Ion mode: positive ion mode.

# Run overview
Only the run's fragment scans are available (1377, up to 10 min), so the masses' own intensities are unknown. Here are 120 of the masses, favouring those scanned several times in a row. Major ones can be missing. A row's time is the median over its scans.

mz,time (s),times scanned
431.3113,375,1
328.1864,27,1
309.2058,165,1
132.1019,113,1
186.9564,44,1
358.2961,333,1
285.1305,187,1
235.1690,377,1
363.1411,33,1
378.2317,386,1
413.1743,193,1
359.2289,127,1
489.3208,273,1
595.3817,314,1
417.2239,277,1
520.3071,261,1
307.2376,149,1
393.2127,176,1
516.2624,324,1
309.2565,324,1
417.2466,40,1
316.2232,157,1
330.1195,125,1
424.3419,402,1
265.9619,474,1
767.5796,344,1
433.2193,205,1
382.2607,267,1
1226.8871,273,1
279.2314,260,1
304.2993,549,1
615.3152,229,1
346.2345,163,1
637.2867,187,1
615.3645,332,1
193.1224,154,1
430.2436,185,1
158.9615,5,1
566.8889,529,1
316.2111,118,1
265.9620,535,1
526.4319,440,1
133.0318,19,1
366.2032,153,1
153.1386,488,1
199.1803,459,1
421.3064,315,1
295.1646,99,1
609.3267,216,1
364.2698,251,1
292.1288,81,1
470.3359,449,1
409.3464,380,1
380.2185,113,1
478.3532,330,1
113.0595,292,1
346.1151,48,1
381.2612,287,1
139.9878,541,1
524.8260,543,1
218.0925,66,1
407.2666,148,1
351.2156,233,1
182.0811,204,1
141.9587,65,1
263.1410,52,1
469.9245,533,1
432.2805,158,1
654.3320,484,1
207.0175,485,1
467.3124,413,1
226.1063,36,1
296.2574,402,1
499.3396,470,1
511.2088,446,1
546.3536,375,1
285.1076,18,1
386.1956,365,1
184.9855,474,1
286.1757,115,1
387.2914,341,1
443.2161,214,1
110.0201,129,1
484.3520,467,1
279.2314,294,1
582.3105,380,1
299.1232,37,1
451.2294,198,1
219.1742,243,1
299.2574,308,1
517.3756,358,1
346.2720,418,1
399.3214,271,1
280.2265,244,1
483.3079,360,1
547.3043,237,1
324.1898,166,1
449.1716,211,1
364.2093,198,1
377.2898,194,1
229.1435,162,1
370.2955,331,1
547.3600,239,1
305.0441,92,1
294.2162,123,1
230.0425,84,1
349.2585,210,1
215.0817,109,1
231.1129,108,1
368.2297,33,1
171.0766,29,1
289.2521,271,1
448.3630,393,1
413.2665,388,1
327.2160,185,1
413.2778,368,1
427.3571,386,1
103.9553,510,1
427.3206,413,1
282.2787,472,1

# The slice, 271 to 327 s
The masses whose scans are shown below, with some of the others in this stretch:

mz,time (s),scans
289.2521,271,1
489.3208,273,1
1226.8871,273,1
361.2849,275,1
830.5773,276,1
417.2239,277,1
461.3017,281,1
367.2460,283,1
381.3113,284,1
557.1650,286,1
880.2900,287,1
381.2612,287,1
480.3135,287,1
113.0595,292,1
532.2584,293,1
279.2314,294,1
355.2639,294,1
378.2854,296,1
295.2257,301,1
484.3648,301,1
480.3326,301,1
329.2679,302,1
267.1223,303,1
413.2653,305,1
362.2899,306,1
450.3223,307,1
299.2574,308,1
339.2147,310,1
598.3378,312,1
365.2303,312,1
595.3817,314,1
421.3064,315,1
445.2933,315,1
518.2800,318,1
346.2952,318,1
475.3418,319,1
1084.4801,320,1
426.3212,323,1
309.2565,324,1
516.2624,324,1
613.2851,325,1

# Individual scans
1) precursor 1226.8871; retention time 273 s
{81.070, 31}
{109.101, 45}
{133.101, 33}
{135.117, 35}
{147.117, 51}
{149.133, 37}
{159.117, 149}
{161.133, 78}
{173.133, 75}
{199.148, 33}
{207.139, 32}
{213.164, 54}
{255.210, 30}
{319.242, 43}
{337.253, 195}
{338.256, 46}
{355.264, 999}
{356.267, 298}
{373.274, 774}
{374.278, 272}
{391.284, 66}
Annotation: Small ions: 173.133 C13H17+, 161.133 C12H17+, 159.117 C12H15+, 147.117 C11H15+. Formula: undetermined. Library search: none.

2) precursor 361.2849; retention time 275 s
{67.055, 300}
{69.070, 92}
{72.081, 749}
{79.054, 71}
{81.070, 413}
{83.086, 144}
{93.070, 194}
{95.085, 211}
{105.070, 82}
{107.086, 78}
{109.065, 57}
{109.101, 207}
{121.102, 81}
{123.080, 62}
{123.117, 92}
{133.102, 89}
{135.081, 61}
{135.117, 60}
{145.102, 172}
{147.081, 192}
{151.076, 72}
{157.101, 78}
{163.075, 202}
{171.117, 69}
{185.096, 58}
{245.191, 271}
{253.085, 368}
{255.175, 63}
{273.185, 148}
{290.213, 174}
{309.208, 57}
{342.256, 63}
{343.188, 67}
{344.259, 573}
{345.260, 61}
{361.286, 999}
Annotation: Composition C22H37N2O2+; not identified further. (p = 0.92).
Annotated peaks:
  361.286 C22H37N2O2+ (precursor)
  344.259 C22H34NO2+
  290.213 C18H28NO2+
  273.185 C18H25O2+
  245.191 C17H25O+
  185.096 C13H13O+
  171.117 C13H15+
  163.075 C10H11O2+
  157.101 C12H13+
  151.076 C9H11O2+
  147.081 C10H11O+
  145.102 C11H13+
  135.117 C10H15+
  135.081 C9H11O+
  133.102 C10H13+
  123.117 C9H15+
  123.080 C8H11O+
  121.102 C9H13+
  109.101 C8H13+
  109.065 C7H9O+
  107.086 C8H11+
  105.070 C8H9+
  95.085 C7H11+
  93.070 C7H9+
  83.086 C6H11+
  81.070 C6H9+
  79.054 C6H7+
  72.081 C4H10N+
  69.070 C5H9+
  67.055 C5H7+

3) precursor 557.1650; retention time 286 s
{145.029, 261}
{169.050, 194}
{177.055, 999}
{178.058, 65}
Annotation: Composition C28H29O12+; not identified further. (p = 0.91). Class: Cinnamic acids and derivatives.
Annotated peaks:
  177.055 C10H9O3+
  169.050 C8H9O4+
  145.029 C9H5O2+

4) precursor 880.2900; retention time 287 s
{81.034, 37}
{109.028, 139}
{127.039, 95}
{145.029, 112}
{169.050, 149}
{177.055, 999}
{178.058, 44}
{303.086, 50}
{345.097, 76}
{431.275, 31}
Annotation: Tentatively COc1cc(C=CC(=O)OCC2OC(COC(C)=O)(OC3OC(COC(C)=O)C(O)C(OC(C)=O)C3OC(C)=O)C(OC(=O)C=Cc3ccc(O)c(OC)c3)C2O)ccc1O or a related isomer (C40H46O21, [M+NH4]+). (p = 0.53).
Annotated peaks:
  345.097 C18H17O7+
  303.086 C16H15O6+
  177.055 C10H9O3+
  169.050 C8H9O4+
  145.029 C9H5O2+
  127.039 C6H7O3+
  109.028 C6H5O2+

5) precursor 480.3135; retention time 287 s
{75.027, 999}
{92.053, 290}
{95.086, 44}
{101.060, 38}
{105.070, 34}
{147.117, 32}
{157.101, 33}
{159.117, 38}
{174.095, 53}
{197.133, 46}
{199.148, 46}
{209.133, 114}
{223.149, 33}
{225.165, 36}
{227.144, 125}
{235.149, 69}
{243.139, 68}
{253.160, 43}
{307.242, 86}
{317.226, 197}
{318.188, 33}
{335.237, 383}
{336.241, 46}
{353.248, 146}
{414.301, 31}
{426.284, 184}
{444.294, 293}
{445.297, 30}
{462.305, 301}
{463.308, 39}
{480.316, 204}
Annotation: Ion C27H46NO4S+, likely [M+H]+ of C27H45NO4S; structure open. (p = 0.93). Class: Steroids and steroid derivatives.
Annotated peaks:
  480.316 C27H46NO4S+ (precursor)
  462.305 C27H44NO3S+
  444.294 C27H42NO2S+
  426.284 C27H40NOS+
  353.248 C24H33O2+
  335.237 C24H31O+
  317.226 C24H29+
  253.160 C18H21O+
  243.139 C16H19O2+
  235.149 C18H19+
  227.144 C16H19O+
  209.133 C16H17+
  199.148 C15H19+
  197.133 C15H17+
  174.095 C8H16NOS+
  95.086 C7H11+
  92.053 C3H10NS+
  75.027 C3H7S+
Candidates for C27H45NO4S [M+H]+, with the chance of each:
  CSCCNC(=O)CCC(C)C1CCC2C3C(O)CC4CC(O)CCC4(C)C3CC(=O)C12C (in silico) (14%)
  not listed (86%)

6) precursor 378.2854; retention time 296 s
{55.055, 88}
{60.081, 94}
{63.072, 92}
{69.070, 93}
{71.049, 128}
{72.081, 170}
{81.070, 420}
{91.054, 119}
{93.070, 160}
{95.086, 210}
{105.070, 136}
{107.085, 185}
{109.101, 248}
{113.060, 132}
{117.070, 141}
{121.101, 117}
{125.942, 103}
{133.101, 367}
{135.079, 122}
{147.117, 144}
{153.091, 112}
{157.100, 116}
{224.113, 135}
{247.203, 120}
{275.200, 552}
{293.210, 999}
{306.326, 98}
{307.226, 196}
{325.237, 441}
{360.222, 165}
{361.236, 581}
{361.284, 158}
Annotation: Tentative composition C19H40NO6+. (p = 0.55).
Annotated peaks:
  325.237 C19H33O4+
  307.226 C19H31O3+
  293.210 C18H29O3+
  275.200 C18H27O2+
  224.113 C8H18NO6+
  153.091 C9H13O2+
  147.117 C11H15+
  133.101 C10H13+
  121.101 C9H13+
  117.070 C9H9+
  113.060 C6H9O2+
  109.101 C8H13+
  107.085 C8H11+
  105.070 C8H9+
  95.086 C7H11+
  93.070 C7H9+
  91.054 C7H7+
  81.070 C6H9+
  71.049 C4H7O+
  69.070 C5H9+
  55.055 C4H7+

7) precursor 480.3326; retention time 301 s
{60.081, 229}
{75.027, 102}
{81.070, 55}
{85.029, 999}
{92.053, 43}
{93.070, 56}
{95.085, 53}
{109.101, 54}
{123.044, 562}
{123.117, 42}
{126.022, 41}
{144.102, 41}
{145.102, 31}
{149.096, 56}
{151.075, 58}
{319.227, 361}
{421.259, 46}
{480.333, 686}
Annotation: CAR 20:4;O2, C27H45NO6, [M+H]+; acylcarnitine by its class-specific fragments.
Annotated peaks:
  480.333 C27H46NO6+ (precursor)
  421.259 C24H37O6+
  319.227 C20H31O3+
  151.075 C9H11O2+
  149.096 C10H13O+
  144.102 C7H14NO2+
  123.117 C9H15+
  123.044 C7H7O2+
  109.101 C8H13+
  95.085 C7H11+
  93.070 C7H9+
  85.029 C4H5O2+
  81.070 C6H9+
  60.081 C3H10N+

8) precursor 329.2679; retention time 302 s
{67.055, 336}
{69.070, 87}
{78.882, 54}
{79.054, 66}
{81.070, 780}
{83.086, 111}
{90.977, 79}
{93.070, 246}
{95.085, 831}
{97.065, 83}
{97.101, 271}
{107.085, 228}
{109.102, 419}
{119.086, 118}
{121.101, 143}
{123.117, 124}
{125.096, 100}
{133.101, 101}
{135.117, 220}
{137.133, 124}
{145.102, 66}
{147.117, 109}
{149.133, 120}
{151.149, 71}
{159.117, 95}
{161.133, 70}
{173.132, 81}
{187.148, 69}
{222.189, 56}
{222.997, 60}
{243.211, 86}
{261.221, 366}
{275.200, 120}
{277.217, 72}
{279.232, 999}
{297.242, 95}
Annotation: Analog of 8-hydroxy-8-(3-octyloxiran-2-yl)octanoic acid (CCCCCCCCC1OC1C(O)CCCCCCC(=O)O); mass difference +14.0157, +CH2. Ion C19H37O4+, neutral C19H36O4. Treat the relationship as a lead only.
Annotated peaks:
  279.232 C18H31O2+
  261.221 C18H29O+
  243.211 C18H27+
  173.132 C13H17+
  161.133 C12H17+
  159.117 C12H15+
  151.149 C11H19+
  149.133 C11H17+
  147.117 C11H15+
  145.102 C11H13+
  137.133 C10H17+
  135.117 C10H15+
  133.101 C10H13+
  125.096 C8H13O+
  123.117 C9H15+
  121.101 C9H13+
  119.086 C9H11+
  109.102 C8H13+
  107.085 C8H11+
  97.101 C7H13+
  97.065 C6H9O+
  95.085 C7H11+
  93.070 C7H9+
  83.086 C6H11+
  81.070 C6H9+
  79.054 C6H7+

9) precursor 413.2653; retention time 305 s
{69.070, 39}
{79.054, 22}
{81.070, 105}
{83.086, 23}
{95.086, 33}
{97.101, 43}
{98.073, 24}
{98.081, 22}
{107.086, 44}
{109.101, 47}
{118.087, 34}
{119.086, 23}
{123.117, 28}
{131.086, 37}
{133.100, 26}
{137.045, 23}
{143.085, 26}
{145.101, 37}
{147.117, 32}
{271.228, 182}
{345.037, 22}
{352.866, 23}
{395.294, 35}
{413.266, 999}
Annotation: Tentative composition C24H38NaO4+. This scan alone may not settle the call. (p = 0.84).
Annotated peaks:
  413.266 C24H38NaO4+ (precursor)
  271.228 C16H31O3+
  147.117 C11H15+
  145.101 C11H13+
  143.085 C11H11+
  133.100 C10H13+
  131.086 C10H11+
  123.117 C9H15+
  119.086 C9H11+
  109.101 C8H13+
  107.086 C8H11+
  97.101 C7H13+
  95.086 C7H11+
  83.086 C6H11+
  81.070 C6H9+
  79.054 C6H7+
  69.070 C5H9+
Candidates for C24H38O4 [M+Na]+, with the chance of each:
  Apocholic acid, CC(CCC(=O)O)C1CCC2=C3CCC4CC(O)CCC4(C)C3CC(O)C21C (7%)
  CC(CCC(=O)O)C1CCC2C3CC(=O)C4CC(O)CCC4(C)C3CCC12C (6%)
  3beta,19-Dihydroxychol-5-en-24-oic Acid, CC(CCC(=O)O)C1CCC2C3CC=C4CC(O)CCC4(CO)C3CCC12C (4%)
  not listed (83%)

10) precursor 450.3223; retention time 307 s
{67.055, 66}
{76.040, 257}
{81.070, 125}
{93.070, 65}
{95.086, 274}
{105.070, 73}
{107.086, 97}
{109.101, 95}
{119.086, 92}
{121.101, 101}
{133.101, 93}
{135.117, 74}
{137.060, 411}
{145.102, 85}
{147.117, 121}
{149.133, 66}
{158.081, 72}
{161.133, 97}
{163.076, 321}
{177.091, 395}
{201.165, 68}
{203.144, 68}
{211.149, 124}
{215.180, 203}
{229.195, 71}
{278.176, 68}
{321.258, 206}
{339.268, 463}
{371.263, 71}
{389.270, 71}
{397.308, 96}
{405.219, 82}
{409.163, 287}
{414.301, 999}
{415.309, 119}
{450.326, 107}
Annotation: Formula C26H43NO5, ion [M+H]+. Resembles glycodeoxycholic acid (CC(CCC(=O)NCC(=O)O)C1CCC2C3CCC4CC(O)CCC4(C)C3CC(O)C12C) but not peak for peak; possibly an isomer. Ambiguous: Glycoursodeoxycholic acid (CC(CCC(=O)NCC(=O)O)C1CCC2C3C(O)CC4CC(O)CCC4(C)C3CCC12C) fits too. Class: Steroids and steroid derivatives.
Annotated peaks:
  450.326 C26H44NO5+ (precursor)
  414.301 C26H40NO3+
  339.268 C24H35O+
  321.258 C24H33+
  278.176 C16H24NO3+
  229.195 C17H25+
  215.180 C16H23+
  211.149 C16H19+
  203.144 C14H19O+
  161.133 C12H17+
  158.081 C7H12NO3+
  149.133 C11H17+
  147.117 C11H15+
  145.102 C11H13+
  135.117 C10H15+
  133.101 C10H13+
  121.101 C9H13+
  119.086 C9H11+
  109.101 C8H13+
  107.086 C8H11+
  105.070 C8H9+
  95.086 C7H11+
  93.070 C7H9+
  81.070 C6H9+
  76.040 C2H6NO2+
  67.055 C5H7+

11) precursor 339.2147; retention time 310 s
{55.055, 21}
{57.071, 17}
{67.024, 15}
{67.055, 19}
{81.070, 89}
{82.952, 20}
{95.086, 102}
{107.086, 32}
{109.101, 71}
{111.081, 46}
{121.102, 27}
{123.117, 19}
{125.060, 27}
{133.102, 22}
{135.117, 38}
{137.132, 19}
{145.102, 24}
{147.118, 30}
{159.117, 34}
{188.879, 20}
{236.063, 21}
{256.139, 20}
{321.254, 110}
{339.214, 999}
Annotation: Small ions: 159.117 C12H15+, 147.118 C11H15+, 145.102 C11H13+, 137.132 C10H17+, 135.117 C10H15+, 133.102 C10H13+, 125.060 C7H9O2+, 123.117 C9H15+, 121.102 C9H13+, 109.101 C8H13+, 107.086 C8H11+, 95.086 C7H11+, 81.070 C6H9+, 67.055 C5H7+, 57.071 C4H9+, 55.055 C4H7+. Formula: undetermined. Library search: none.

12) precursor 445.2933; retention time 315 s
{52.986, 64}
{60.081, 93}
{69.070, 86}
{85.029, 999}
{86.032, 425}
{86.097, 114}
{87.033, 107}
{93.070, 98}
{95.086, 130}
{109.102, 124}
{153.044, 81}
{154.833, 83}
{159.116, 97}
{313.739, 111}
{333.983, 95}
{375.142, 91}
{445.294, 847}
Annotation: Small ions: 109.102 C8H13+, 95.086 C7H11+, 93.070 C7H9+, 86.097 C5H12N+, 85.029 C4H5O2+, 69.070 C5H9+, 60.081 C3H10N+. Formula: undetermined. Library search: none.

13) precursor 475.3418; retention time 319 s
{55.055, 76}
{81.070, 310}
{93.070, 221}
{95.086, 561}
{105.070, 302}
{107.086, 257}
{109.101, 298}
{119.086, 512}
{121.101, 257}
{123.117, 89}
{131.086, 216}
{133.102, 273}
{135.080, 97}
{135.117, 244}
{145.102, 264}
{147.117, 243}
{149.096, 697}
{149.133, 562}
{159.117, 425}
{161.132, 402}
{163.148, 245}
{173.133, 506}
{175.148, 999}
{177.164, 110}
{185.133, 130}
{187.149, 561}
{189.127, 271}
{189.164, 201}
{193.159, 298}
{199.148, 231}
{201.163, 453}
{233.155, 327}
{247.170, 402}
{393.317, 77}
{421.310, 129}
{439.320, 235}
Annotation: Ion C29H47O5+, likely [M+H]+ of C29H46O5; structure open. (p = 0.92). Class: Prenol lipids.
Annotated peaks:
  439.320 C29H43O3+
  421.310 C29H41O2+
  393.317 C28H41O+
  247.170 C16H23O2+
  233.155 C15H21O2+
  201.163 C15H21+
  199.148 C15H19+
  193.159 C13H21O+
  189.164 C14H21+
  189.127 C13H17O+
  187.149 C14H19+
  185.133 C14H17+
  177.164 C13H21+
  175.148 C13H19+
  173.133 C13H17+
  163.148 C12H19+
  161.132 C12H17+
  159.117 C12H15+
  149.133 C11H17+
  149.096 C10H13O+
  147.117 C11H15+
  145.102 C11H13+
  135.117 C10H15+
  135.080 C9H11O+
  133.102 C10H13+
  131.086 C10H11+
  123.117 C9H15+
  121.101 C9H13+
  119.086 C9H11+
  109.101 C8H13+
  107.086 C8H11+
  105.070 C8H9+
  95.086 C7H11+
  93.070 C7H9+
  81.070 C6H9+
  55.055 C4H7+

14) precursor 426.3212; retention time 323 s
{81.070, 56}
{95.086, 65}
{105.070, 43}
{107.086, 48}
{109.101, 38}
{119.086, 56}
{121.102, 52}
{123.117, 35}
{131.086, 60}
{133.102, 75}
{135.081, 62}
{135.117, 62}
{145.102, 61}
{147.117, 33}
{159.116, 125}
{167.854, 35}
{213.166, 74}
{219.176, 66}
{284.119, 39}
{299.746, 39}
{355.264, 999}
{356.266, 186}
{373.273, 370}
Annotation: [M+NH4]+ of C24H40O5; best candidate, uncertain: Muricholic acid, CC(CCC(=O)O)C1CCC2C3C(O)C(O)C4CC(O)CCC4(C)C3CCC12C. (p = 0.69). Class: Steroids and steroid derivatives.
Annotated peaks:
  373.273 C24H37O3+
  355.264 C24H35O2+
  159.116 C12H15+
  145.102 C11H13+
  135.117 C10H15+
  135.081 C9H11O+
  133.102 C10H13+
  131.086 C10H11+
  121.102 C9H13+
  119.086 C9H11+
  107.086 C8H11+
  105.070 C8H9+
  95.086 C7H11+
  81.070 C6H9+
Candidates for C24H40O5 [M+NH4]+, with the chance of each:
  Muricholic acid, CC(CCC(=O)O)C1CCC2C3C(O)C(O)C4CC(O)CCC4(C)C3CCC12C (69%)
  CC(CCC(=O)O)C1CCC2C3C(O)CC4CC(O)CCC4(C)C3C(O)CC12C (5%)
  not listed (26%)

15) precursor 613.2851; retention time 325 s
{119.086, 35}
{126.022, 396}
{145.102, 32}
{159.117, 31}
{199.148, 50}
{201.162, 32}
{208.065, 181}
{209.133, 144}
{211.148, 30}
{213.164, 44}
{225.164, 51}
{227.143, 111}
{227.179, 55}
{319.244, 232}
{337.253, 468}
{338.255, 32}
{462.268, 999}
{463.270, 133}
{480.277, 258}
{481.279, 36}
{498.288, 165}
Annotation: Tentatively 3-Sulfocholyltaurine, CC(CCC(=O)NCCS(=O)(=O)O)C1CCC2C3C(O)CC4CC(OS(=O)(=O)O)CCC4(C)C3CC(O)C12C or a related isomer (C26H45NO10S2, [M+NH4]+). (p = 0.52). Class: Steroids and steroid derivatives.
Annotated peaks:
  462.268 C22H40NO9+
  227.179 C17H23+
  227.143 C16H19O+
  225.164 C17H21+
  213.164 C16H21+
  208.065 C7H14NO4S+
  199.148 C15H19+
  126.022 C2H8NO3S+
Candidates for C26H45NO10S2 [M+NH4]+, with the chance of each:
  3-Sulfocholyltaurine, CC(CCC(=O)NCCS(=O)(=O)O)C1CCC2C3C(O)CC4CC(OS(=O)(=O)O)CCC4(C)C3CC(O)C12C (28%)
  CC(CCC(=O)NCCS(=O)(=O)O)C1CCC2C3C(OS(=O)(=O)O)CC4CC(O)CCC4(C)C3CC(O)C12C (14%)
  CC(CCC(=O)NCCS(=O)(=O)O)C1CCC2C3C(O)CC4CC(O)CCC4(C)C3CC(OS(=O)(=O)O)C12C (in silico) (3%)
  not listed (55%)

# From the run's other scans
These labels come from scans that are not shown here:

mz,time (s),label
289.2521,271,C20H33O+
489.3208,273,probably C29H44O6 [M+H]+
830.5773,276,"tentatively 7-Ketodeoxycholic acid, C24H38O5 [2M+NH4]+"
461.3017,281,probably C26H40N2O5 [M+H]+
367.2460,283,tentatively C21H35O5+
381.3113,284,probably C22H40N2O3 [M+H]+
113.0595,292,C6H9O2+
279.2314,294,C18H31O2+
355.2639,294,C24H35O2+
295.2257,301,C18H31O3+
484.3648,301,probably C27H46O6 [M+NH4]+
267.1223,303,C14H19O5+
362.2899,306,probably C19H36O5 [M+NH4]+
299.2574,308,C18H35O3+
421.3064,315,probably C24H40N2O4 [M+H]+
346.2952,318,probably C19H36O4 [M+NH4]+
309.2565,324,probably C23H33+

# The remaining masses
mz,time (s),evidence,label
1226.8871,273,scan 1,unknown
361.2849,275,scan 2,C22H37N2O2+
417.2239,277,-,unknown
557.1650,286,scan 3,C28H29O12+
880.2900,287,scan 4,"tentatively COc1cc(C=CC(=O)OCC2OC(COC(C)=O)(OC3OC(COC(C)=O)C(O)C(OC(C)=O)C3OC(C)=O)C(OC(=O)C=Cc3ccc(O)c(OC)c3)C2O)ccc1O or an isomer, C40H46O21 [M+NH4]+"
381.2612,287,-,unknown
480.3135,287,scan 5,probably C27H45NO4S [M+H]+
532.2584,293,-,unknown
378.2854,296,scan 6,tentatively C19H40NO6+
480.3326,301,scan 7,"CAR 20:4;O2, C27H45NO6 [M+H]+"
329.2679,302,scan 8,C19H37O4+
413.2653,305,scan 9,tentatively C24H38NaO4+
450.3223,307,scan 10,"tentatively glycodeoxycholic acid or an isomer, C26H43NO5 [M+H]+"
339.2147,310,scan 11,unknown
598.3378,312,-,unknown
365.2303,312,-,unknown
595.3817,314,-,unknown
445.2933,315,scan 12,unknown
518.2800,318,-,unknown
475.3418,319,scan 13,probably C29H46O5 [M+H]+
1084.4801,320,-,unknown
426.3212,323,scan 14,"tentatively Muricholic acid, C24H40O5 [M+NH4]+"
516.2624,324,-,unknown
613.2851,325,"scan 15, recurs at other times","tentatively 3-Sulfocholyltaurine or an isomer, C26H45NO10S2 [M+NH4]+ (perhaps background, or a peak's tail)"